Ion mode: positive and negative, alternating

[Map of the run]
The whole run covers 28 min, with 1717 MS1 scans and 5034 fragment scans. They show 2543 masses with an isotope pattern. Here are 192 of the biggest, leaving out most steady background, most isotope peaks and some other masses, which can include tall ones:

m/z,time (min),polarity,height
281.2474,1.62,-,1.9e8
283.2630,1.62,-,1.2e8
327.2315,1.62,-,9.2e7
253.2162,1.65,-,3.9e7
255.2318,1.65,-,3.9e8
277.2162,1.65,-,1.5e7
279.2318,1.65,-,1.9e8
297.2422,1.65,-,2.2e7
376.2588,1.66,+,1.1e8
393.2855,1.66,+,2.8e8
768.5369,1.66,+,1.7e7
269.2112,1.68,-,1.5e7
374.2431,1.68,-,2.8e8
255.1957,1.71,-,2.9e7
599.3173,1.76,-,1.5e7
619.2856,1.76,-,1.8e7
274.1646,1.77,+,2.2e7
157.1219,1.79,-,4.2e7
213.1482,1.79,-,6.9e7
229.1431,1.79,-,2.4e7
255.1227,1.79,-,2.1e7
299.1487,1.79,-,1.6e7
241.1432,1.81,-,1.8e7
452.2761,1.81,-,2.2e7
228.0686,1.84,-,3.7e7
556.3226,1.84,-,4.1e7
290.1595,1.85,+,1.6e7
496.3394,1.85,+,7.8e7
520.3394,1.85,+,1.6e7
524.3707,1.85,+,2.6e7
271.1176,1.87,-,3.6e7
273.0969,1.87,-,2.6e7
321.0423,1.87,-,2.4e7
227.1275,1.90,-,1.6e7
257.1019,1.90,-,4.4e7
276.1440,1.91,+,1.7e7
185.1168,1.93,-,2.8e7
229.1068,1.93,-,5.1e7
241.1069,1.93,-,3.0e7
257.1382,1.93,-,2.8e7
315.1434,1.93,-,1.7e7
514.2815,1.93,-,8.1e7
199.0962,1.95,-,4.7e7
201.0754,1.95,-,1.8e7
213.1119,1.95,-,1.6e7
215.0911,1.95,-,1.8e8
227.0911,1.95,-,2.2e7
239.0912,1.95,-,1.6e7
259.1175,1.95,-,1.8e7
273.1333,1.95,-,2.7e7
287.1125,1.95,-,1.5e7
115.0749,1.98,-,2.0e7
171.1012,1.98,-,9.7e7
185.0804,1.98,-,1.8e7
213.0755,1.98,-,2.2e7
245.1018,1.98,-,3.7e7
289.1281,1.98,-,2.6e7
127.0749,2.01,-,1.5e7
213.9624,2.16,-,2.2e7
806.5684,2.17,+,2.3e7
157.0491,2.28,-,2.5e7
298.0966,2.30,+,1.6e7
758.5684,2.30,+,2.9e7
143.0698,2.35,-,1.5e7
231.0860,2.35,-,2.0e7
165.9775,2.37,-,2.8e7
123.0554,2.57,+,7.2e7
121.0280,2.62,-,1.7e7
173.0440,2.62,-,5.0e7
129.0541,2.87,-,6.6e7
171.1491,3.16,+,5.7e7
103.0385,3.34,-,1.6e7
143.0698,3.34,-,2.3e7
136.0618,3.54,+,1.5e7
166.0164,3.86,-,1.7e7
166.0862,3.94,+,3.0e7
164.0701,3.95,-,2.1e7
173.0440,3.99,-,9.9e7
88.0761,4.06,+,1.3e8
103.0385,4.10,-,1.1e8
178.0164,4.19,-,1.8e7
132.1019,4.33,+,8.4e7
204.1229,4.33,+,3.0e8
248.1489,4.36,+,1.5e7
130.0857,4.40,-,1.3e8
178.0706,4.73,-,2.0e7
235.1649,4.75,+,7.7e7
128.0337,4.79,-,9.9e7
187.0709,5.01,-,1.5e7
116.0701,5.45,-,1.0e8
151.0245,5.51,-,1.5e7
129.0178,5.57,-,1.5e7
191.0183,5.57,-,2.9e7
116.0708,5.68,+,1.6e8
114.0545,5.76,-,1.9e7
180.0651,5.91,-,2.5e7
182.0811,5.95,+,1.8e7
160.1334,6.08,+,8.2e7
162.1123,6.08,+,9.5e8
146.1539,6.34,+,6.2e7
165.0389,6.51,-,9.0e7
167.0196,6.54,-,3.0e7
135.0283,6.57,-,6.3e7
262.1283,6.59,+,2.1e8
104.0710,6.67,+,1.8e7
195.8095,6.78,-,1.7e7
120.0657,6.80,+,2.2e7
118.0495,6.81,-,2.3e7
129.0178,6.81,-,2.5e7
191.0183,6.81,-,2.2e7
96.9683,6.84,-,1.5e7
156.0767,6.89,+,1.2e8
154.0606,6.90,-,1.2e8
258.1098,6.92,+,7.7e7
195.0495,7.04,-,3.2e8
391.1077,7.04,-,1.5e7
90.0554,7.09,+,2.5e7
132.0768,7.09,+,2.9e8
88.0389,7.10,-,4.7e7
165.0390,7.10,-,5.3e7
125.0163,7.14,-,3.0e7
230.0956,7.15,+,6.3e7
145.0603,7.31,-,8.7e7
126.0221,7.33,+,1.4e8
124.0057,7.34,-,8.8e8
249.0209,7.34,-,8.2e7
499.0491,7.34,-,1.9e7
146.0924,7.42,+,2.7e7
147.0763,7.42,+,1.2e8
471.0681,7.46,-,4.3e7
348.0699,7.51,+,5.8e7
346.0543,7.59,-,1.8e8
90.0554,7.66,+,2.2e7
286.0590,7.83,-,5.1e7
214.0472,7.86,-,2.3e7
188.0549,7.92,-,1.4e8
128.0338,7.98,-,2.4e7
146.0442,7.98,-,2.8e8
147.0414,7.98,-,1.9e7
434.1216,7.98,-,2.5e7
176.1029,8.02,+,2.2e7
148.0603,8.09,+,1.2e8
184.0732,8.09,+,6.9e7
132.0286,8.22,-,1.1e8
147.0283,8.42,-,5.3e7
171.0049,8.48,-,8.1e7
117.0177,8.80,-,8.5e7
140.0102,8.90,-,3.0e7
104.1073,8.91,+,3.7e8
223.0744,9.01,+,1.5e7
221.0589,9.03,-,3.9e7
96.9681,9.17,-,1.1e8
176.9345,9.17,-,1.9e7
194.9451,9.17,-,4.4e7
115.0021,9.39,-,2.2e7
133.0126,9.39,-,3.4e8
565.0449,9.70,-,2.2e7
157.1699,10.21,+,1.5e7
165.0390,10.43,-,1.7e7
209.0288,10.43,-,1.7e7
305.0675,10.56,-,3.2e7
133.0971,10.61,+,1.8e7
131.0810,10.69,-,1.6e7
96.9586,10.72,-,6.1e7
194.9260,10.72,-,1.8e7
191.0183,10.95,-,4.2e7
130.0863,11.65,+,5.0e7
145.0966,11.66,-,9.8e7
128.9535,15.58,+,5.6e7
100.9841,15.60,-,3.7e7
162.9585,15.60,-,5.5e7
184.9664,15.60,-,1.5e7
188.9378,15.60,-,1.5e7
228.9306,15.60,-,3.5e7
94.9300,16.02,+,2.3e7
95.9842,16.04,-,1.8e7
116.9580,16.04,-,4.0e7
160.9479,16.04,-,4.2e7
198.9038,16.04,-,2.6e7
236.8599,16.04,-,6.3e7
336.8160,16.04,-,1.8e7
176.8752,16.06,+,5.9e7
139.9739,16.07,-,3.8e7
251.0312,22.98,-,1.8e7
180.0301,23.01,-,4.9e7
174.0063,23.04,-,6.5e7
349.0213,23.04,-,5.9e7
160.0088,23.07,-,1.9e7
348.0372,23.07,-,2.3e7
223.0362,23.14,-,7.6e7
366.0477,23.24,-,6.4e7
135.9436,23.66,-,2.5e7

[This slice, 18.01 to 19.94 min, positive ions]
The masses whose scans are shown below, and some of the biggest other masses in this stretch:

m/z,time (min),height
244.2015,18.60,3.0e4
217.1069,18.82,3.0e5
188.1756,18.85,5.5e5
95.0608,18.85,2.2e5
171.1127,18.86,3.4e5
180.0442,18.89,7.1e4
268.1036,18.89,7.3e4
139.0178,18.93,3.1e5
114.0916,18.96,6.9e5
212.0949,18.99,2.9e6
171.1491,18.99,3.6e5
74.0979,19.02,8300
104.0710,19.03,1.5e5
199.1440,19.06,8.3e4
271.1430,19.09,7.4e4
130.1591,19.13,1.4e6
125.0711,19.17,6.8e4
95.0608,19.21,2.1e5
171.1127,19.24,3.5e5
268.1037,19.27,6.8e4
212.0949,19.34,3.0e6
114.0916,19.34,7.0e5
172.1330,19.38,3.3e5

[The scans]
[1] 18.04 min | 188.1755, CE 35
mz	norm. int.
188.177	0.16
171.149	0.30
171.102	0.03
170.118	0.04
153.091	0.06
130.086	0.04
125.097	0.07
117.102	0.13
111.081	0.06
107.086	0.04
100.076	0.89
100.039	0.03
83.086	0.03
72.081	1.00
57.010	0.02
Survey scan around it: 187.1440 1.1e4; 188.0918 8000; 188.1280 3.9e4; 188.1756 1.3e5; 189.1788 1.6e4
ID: [M+H]+ of C9H21N3O. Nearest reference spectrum N1-Acetylspermidine, CC(=O)NCCCNCCCCN; the fit is partial, so an isomer is as likely.
Peak formulas, by exact mass: m/z 188.177 C9H22N3O+ precursor; m/z 171.149 C9H19N2O+; m/z 117.102 C5H13N2O+; m/z 100.076 C5H10NO+; m/z 72.081 C4H10N+

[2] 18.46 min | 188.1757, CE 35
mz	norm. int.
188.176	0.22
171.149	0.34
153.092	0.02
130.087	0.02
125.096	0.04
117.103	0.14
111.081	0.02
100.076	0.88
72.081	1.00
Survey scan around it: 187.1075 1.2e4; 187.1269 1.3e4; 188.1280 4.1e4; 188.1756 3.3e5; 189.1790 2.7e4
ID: [M+H]+, C9H21N3O, CC(=O)NCCCNCCCCN, N1-Acetylspermidine [level 2].
Peak formulas, by exact mass: m/z 188.176 C9H22N3O+ precursor; m/z 171.149 C9H19N2O+; m/z 117.103 C5H13N2O+ from *NCCCNC(C)=O; m/z 100.076 C5H10NO+ from *CCCNC(C)=O; m/z 72.081 C4H10N+ from *CCCCN

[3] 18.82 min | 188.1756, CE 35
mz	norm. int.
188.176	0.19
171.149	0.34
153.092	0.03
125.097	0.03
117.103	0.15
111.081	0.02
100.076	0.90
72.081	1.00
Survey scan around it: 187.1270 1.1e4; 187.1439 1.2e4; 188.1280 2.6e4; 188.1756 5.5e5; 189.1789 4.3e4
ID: Neutral formula C9H21N3O ([M+H]+); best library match N1-Acetylspermidine, SMILES CC(=O)NCCCNCCCCN.
Peak formulas, by exact mass: m/z 188.176 C9H22N3O+ precursor; m/z 171.149 C9H19N2O+; m/z 117.103 C5H13N2O+ from *NCCCNC(C)=O; m/z 100.076 C5H10NO+ from *CCCNC(C)=O; m/z 72.081 C4H10N+ from *CCCCN

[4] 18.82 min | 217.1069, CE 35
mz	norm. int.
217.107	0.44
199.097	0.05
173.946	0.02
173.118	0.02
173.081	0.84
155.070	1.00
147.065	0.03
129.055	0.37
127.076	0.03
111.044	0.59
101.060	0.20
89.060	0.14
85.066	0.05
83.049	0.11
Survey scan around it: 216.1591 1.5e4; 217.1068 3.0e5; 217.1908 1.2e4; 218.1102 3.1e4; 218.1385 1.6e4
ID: [M+H]+ of C10H16O5; best candidate, uncertain: Lactone G (AA-DEG), O=C1CCCCC(=O)OCCOCCO1. This scan alone may not settle the call. Confidence 0.58.
Peak formulas, by exact mass: m/z 217.107 C10H17O5+ precursor; m/z 199.097 C10H15O4+; m/z 173.081 C8H13O4+; m/z 155.070 C8H11O3+; m/z 129.055 C6H9O3+; m/z 111.044 C6H7O2+; m/z 101.060 C5H9O2+; m/z 89.060 C4H9O2+; m/z 85.066 C5H9O+; m/z 83.049 C5H7O+
Chance of each structure for C10H16O5 [M+H]+: Lactone G (AA-DEG), O=C1CCCCC(=O)OCCOCCO1 0.58; none of these 0.42

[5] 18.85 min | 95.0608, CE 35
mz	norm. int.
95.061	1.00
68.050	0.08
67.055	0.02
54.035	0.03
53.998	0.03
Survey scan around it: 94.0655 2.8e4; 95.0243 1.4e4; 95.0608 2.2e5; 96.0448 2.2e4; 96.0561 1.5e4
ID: Ion formula C5H7N2+; adduct and structure open. Confidence 1.00.
Peak formulas, by exact mass: m/z 95.061 C5H7N2+ precursor; m/z 68.050 C4H6N+; m/z 54.035 C3H4N+

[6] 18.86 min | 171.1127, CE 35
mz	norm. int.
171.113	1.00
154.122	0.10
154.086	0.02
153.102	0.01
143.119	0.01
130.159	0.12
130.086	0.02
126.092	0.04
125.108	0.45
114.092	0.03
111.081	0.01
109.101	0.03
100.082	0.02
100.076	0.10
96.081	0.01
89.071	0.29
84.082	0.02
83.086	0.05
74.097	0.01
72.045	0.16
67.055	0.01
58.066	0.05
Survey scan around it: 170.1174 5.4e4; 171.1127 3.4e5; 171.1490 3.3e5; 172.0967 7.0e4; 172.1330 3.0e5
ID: Ion formula C8H15N2O2+; adduct and structure open. Confidence 0.99.
Peak formulas, by exact mass: m/z 171.113 C8H15N2O2+ precursor; m/z 154.086 C8H12NO2+; m/z 126.092 C7H12NO+; m/z 125.108 C7H13N2+; m/z 114.092 C6H12NO+; m/z 100.076 C5H10NO+; m/z 89.071 C3H9N2O+; m/z 83.086 C6H11+; m/z 72.045 C3H6NO+; m/z 58.066 C3H8N+
Chance of each structure for C8H14N2O2 [M+H]+: 2-methyl-5-propan-2-yl-2,5-dihydropyrazine-3,6-diol, CC1N=C(O)C(C(C)C)N=C1O 0.10; 1,5-diazecane-2,6-dione, O=C1CCCCNC(=O)CCN1 0.05; none of these 0.85

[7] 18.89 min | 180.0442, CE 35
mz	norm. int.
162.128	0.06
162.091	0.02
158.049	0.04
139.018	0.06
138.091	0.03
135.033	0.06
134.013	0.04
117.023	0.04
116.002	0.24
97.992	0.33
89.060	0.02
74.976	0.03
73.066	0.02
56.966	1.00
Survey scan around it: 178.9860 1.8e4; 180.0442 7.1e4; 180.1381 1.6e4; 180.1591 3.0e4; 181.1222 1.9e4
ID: Reads as calcium adduct ion (CaC6H10N3O+). Confidence 0.90.

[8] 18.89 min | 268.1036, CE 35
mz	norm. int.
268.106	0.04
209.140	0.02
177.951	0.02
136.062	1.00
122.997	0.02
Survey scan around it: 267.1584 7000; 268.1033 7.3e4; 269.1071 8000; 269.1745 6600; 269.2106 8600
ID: Ion formula C10H14N5O4+; adduct and structure open. Confidence 0.93.
Peak formulas, by exact mass: m/z 268.106 C10H14N5O4+ precursor; m/z 136.062 C5H6N5+
Chance of each structure for C10H13N5O4 [M+H]+: Adenosine, Nc1ncnc2c1ncn2C1OC(CO)C(O)C1O 0.15; 2-(6-aminopurin-9-yl)-5-methoxyoxolane-3,4-diol, COC1OC(n2cnc3c(N)ncnc32)C(O)C1O 0.05; 2-(hydroxymethyl)-5-(2-imino-1H-purin-9-yl)oxolane-3,4-diol, N=c1nc2c(c[nH]1)ncn2C1OC(CO)C(O)C1O 0.05; none of these 0.75

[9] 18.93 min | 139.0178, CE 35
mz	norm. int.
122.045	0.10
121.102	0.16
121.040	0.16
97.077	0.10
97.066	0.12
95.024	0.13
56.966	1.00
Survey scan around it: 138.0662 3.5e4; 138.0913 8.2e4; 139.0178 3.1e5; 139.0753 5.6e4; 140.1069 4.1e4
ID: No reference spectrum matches. Formula: undetermined.

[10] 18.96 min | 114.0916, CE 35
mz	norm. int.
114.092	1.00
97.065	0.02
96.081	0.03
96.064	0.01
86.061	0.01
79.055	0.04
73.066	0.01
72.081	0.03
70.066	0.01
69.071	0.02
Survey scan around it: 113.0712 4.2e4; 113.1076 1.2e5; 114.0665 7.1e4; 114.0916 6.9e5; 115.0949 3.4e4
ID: Ion formula C6H12NO+; adduct and structure open. Confidence 1.00.
Peak formulas, by exact mass: m/z 114.092 C6H12NO+ precursor; m/z 97.065 C6H9O+; m/z 96.081 C6H10N+; m/z 86.061 C4H8NO+; m/z 79.055 C6H7+; m/z 73.066 C4H9O+; m/z 72.081 C4H10N+; m/z 70.066 C4H8N+; m/z 69.071 C5H9+

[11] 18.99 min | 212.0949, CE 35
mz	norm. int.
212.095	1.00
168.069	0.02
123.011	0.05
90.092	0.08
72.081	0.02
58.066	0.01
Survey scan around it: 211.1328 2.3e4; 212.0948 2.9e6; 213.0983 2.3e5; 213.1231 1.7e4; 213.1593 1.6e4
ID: Ion formula C7H18NO4S+; adduct and structure open. Confidence 1.00.
Peak formulas, by exact mass: m/z 212.095 C7H18NO4S+ precursor; m/z 168.069 C5H14NO3S+; m/z 123.011 C3H7O3S+; m/z 90.092 C4H12NO+; m/z 72.081 C4H10N+; m/z 58.066 C3H8N+

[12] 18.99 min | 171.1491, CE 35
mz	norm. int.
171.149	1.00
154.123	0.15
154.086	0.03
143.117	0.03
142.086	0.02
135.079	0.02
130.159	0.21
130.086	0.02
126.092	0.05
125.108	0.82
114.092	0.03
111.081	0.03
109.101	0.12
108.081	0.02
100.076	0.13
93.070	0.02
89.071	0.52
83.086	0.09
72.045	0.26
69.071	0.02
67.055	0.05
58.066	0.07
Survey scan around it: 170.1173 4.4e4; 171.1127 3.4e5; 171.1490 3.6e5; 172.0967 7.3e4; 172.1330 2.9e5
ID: C9H19N2O+; most likely C9H18N2O as [M+H]+. No structure assigned. Confidence 0.85. The spectrum may be mixed.
Peak formulas, by exact mass: m/z 171.149 C9H19N2O+ precursor; m/z 154.123 C9H16NO+; m/z 143.117 C7H15N2O+; m/z 126.092 C7H12NO+; m/z 125.108 C7H13N2+; m/z 109.101 C8H13+; m/z 100.076 C5H10NO+; m/z 89.071 C3H9N2O+; m/z 83.086 C6H11+; m/z 72.045 C3H6NO+; m/z 67.055 C5H7+; m/z 58.066 C3H8N+

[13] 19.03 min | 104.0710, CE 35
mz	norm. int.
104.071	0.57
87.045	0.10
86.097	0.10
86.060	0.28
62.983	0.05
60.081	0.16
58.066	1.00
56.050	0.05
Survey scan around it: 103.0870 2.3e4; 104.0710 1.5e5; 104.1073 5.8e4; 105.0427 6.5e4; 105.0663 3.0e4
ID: Ion formula C4H10NO2+; adduct and structure open. Confidence 1.00.
Peak formulas, by exact mass: m/z 104.071 C4H10NO2+ precursor; m/z 87.045 C4H7O2+; m/z 86.060 C4H8NO+; m/z 60.081 C3H10N+; m/z 58.066 C3H8N+; m/z 56.050 C3H6N+

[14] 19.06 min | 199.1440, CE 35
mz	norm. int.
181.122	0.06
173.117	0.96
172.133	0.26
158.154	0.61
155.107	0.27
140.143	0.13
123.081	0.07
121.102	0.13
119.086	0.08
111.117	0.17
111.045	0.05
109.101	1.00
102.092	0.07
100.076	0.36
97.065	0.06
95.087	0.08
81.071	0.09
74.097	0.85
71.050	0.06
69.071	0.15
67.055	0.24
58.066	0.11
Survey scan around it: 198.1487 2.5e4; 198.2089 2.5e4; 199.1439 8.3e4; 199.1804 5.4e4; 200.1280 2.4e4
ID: Ion formula C10H19N2O2+; adduct and structure open. Confidence 0.96.
Peak formulas, by exact mass: m/z 172.133 C9H18NO2+; m/z 155.107 C9H15O2+; m/z 140.143 C9H18N+; m/z 123.081 C8H11O+; m/z 121.102 C9H13+; m/z 119.086 C9H11+; m/z 111.117 C8H15+; m/z 111.045 C6H7O2+; m/z 109.101 C8H13+; m/z 102.092 C5H12NO+; m/z 100.076 C5H10NO+; m/z 97.065 C6H9O+; m/z 95.087 C7H11+; m/z 81.071 C6H9+; m/z 74.097 C4H12N+; m/z 71.050 C4H7O+; m/z 69.071 C5H9+; m/z 67.055 C5H7+; m/z 58.066 C3H8N+

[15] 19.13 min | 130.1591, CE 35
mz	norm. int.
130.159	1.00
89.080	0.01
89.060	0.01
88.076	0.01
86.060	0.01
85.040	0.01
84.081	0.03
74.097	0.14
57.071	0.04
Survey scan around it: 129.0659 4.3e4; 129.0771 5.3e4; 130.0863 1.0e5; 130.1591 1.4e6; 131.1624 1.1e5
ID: Ion formula C8H20N+; adduct and structure open. Confidence 0.92. Class: Organonitrogen compounds.
Peak formulas, by exact mass: m/z 130.159 C8H20N+ precursor; m/z 74.097 C4H12N+; m/z 57.071 C4H9+

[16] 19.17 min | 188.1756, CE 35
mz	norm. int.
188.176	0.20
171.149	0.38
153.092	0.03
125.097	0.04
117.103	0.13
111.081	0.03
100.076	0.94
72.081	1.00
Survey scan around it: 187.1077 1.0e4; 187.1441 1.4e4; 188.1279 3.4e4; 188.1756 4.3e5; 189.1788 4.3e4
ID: C9H21N3O, seen as [M+H]+. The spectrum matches N1-Acetylspermidine, C(CCN)CNCCCNC(C)=O (MSI level 2).
Peak formulas, by exact mass: m/z 188.176 C9H22N3O+ precursor; m/z 171.149 C9H19N2O+; m/z 117.103 C5H13N2O+ from *NCCCNC(C)=O; m/z 100.076 C5H10NO+ from *CCCNC(C)=O; m/z 72.081 C4H10N+ from *CCCCN

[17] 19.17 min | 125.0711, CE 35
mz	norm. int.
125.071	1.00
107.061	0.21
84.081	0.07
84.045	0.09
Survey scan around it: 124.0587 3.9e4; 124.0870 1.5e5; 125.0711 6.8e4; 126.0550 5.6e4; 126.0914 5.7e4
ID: Ion formula C6H9N2O+; adduct and structure open. Confidence 0.98.
Peak formulas, by exact mass: m/z 125.071 C6H9N2O+ precursor; m/z 107.061 C6H7N2+; m/z 84.045 C4H6NO+

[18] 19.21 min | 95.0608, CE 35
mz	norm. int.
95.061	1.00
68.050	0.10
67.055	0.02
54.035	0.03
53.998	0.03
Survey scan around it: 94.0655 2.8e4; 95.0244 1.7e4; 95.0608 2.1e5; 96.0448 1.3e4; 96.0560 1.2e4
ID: Ion formula C5H7N2+; adduct and structure open. Confidence 1.00.
Peak formulas, by exact mass: m/z 95.061 C5H7N2+ precursor; m/z 68.050 C4H6N+; m/z 54.035 C3H4N+

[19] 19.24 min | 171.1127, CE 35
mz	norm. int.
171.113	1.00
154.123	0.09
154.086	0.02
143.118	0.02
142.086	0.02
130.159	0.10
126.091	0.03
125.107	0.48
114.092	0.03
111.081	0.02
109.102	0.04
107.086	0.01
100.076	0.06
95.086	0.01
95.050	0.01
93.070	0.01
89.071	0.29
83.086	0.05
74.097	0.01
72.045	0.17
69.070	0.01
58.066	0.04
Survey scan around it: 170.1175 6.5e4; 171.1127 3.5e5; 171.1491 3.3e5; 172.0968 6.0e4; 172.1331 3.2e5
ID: Ion formula C8H15N2O2+; adduct and structure open. Confidence 0.99.
Peak formulas, by exact mass: m/z 171.113 C8H15N2O2+ precursor; m/z 143.118 C7H15N2O+; m/z 126.091 C7H12NO+; m/z 125.107 C7H13N2+; m/z 114.092 C6H12NO+; m/z 100.076 C5H10NO+; m/z 89.071 C3H9N2O+; m/z 83.086 C6H11+; m/z 72.045 C3H6NO+; m/z 58.066 C3H8N+
Chance of each structure for C8H14N2O2 [M+H]+: 2-methyl-5-propan-2-yl-2,5-dihydropyrazine-3,6-diol, CC1N=C(O)C(C(C)C)N=C1O 0.10; 1,5-diazecane-2,6-dione, O=C1CCCCNC(=O)CCN1 0.05; none of these 0.85

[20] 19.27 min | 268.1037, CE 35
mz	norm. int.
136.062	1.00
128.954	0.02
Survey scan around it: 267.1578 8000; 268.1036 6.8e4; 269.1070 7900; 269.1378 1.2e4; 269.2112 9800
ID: Ion formula C10H14N5O4+; adduct and structure open. Confidence 0.98.
Peak formulas, by exact mass: m/z 136.062 C5H6N5+
Chance of each structure for C10H13N5O4 [M+H]+: Adenosine, Nc1ncnc2c1ncn2C1OC(CO)C(O)C1O 0.27; 2-(hydroxymethyl)-5-(2-imino-1H-purin-9-yl)oxolane-3,4-diol, N=c1nc2c(c[nH]1)ncn2C1OC(CO)C(O)C1O 0.03; none of these 0.70

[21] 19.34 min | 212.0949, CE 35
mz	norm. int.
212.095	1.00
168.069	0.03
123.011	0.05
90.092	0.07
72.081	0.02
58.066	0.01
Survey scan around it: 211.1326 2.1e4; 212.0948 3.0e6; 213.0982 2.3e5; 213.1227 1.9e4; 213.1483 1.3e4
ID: Ion formula C7H18NO4S+; adduct and structure open. Confidence 1.00. Class: Organic sulfonic acids and derivatives.
Peak formulas, by exact mass: m/z 212.095 C7H18NO4S+ precursor; m/z 168.069 C5H14NO3S+; m/z 123.011 C3H7O3S+; m/z 90.092 C4H12NO+; m/z 72.081 C4H10N+; m/z 58.066 C3H8N+

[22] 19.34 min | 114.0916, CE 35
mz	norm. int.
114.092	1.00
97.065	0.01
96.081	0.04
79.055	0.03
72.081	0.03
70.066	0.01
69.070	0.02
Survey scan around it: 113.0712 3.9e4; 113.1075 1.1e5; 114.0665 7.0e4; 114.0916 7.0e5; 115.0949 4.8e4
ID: Ion formula C6H12NO+; adduct and structure open. Confidence 1.00.
Peak formulas, by exact mass: m/z 114.092 C6H12NO+ precursor; m/z 97.065 C6H9O+; m/z 96.081 C6H10N+; m/z 79.055 C6H7+; m/z 72.081 C4H10N+; m/z 70.066 C4H8N+; m/z 69.070 C5H9+

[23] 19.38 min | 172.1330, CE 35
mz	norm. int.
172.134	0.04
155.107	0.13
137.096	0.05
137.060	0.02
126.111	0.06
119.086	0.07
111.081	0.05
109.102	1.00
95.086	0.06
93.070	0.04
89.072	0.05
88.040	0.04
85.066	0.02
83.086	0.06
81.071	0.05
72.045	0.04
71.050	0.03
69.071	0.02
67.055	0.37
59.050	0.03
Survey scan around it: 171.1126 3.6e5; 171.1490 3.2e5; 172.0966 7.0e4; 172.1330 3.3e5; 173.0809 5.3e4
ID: Ion formula C9H18NO2+; adduct and structure open. Confidence 1.00.
Peak formulas, by exact mass: m/z 172.134 C9H18NO2+ precursor; m/z 155.107 C9H15O2+; m/z 137.096 C9H13O+; m/z 119.086 C9H11+; m/z 111.081 C7H11O+; m/z 109.102 C8H13+; m/z 95.086 C7H11+; m/z 83.086 C6H11+; m/z 81.071 C6H9+; m/z 67.055 C5H7+

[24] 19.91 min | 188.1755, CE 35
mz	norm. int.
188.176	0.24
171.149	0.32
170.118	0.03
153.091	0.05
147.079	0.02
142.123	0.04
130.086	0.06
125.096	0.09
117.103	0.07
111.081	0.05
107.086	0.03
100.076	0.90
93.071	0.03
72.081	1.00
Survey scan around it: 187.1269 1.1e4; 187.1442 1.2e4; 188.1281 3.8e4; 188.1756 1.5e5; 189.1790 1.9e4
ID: Formula C9H21N3O, ion [M+H]+. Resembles N1-Acetylspermidine (C(CCCN)NCCCNC(C)=O) but not peak for peak; possibly an isomer.
Peak formulas, by exact mass: m/z 188.176 C9H22N3O+ precursor; m/z 171.149 C9H19N2O+; m/z 117.103 C5H13N2O+; m/z 100.076 C5H10NO+; m/z 72.081 C4H10N+

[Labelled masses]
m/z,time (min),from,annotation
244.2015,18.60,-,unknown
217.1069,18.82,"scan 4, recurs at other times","tentatively Lactone G (AA-DEG), C10H16O5 [M+H]+, usually a lab contaminant (perhaps background, or a peak's tail)"
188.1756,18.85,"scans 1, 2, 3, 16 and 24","putatively N1-Acetylspermidine, C9H21N3O [M+H]+"
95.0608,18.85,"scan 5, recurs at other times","C5H7N2+ (perhaps background, or a peak's tail)"
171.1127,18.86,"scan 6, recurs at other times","C8H15N2O2+ (perhaps background, or a peak's tail)"
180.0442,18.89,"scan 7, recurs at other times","probably a calcium adduct ion (perhaps background, or a peak's tail)"
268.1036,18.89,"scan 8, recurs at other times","C10H14N5O4+ (perhaps background, or a peak's tail)"
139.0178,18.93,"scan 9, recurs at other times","unknown (perhaps background, or a peak's tail)"
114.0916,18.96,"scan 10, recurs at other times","C6H12NO+ (perhaps background, or a peak's tail)"
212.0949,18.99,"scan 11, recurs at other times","C7H18NO4S+ (perhaps background, or a peak's tail)"
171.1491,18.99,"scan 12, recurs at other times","probably C9H18N2O [M+H]+ (the spectrum may be mixed) (perhaps background, or a peak's tail)"
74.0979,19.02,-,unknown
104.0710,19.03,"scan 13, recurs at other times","C4H10NO2+ (perhaps background, or a peak's tail)"
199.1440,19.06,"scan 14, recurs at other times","C10H19N2O2+ (perhaps background, or a peak's tail)"
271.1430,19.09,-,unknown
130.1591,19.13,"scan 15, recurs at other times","C8H20N+ (perhaps background, or a peak's tail)"
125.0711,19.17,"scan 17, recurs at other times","C6H9N2O+ (perhaps background, or a peak's tail)"
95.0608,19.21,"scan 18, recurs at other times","C5H7N2+ (perhaps background, or a peak's tail)"
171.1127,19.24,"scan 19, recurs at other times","C8H15N2O2+ (perhaps background, or a peak's tail)"
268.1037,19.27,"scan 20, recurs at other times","C10H14N5O4+ (perhaps background, or a peak's tail)"
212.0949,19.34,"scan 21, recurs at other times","C7H18NO4S+ (perhaps background, or a peak's tail)"
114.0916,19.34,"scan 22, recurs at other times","C6H12NO+ (perhaps background, or a peak's tail)"
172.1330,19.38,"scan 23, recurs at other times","C9H18NO2+ (perhaps background, or a peak's tail)"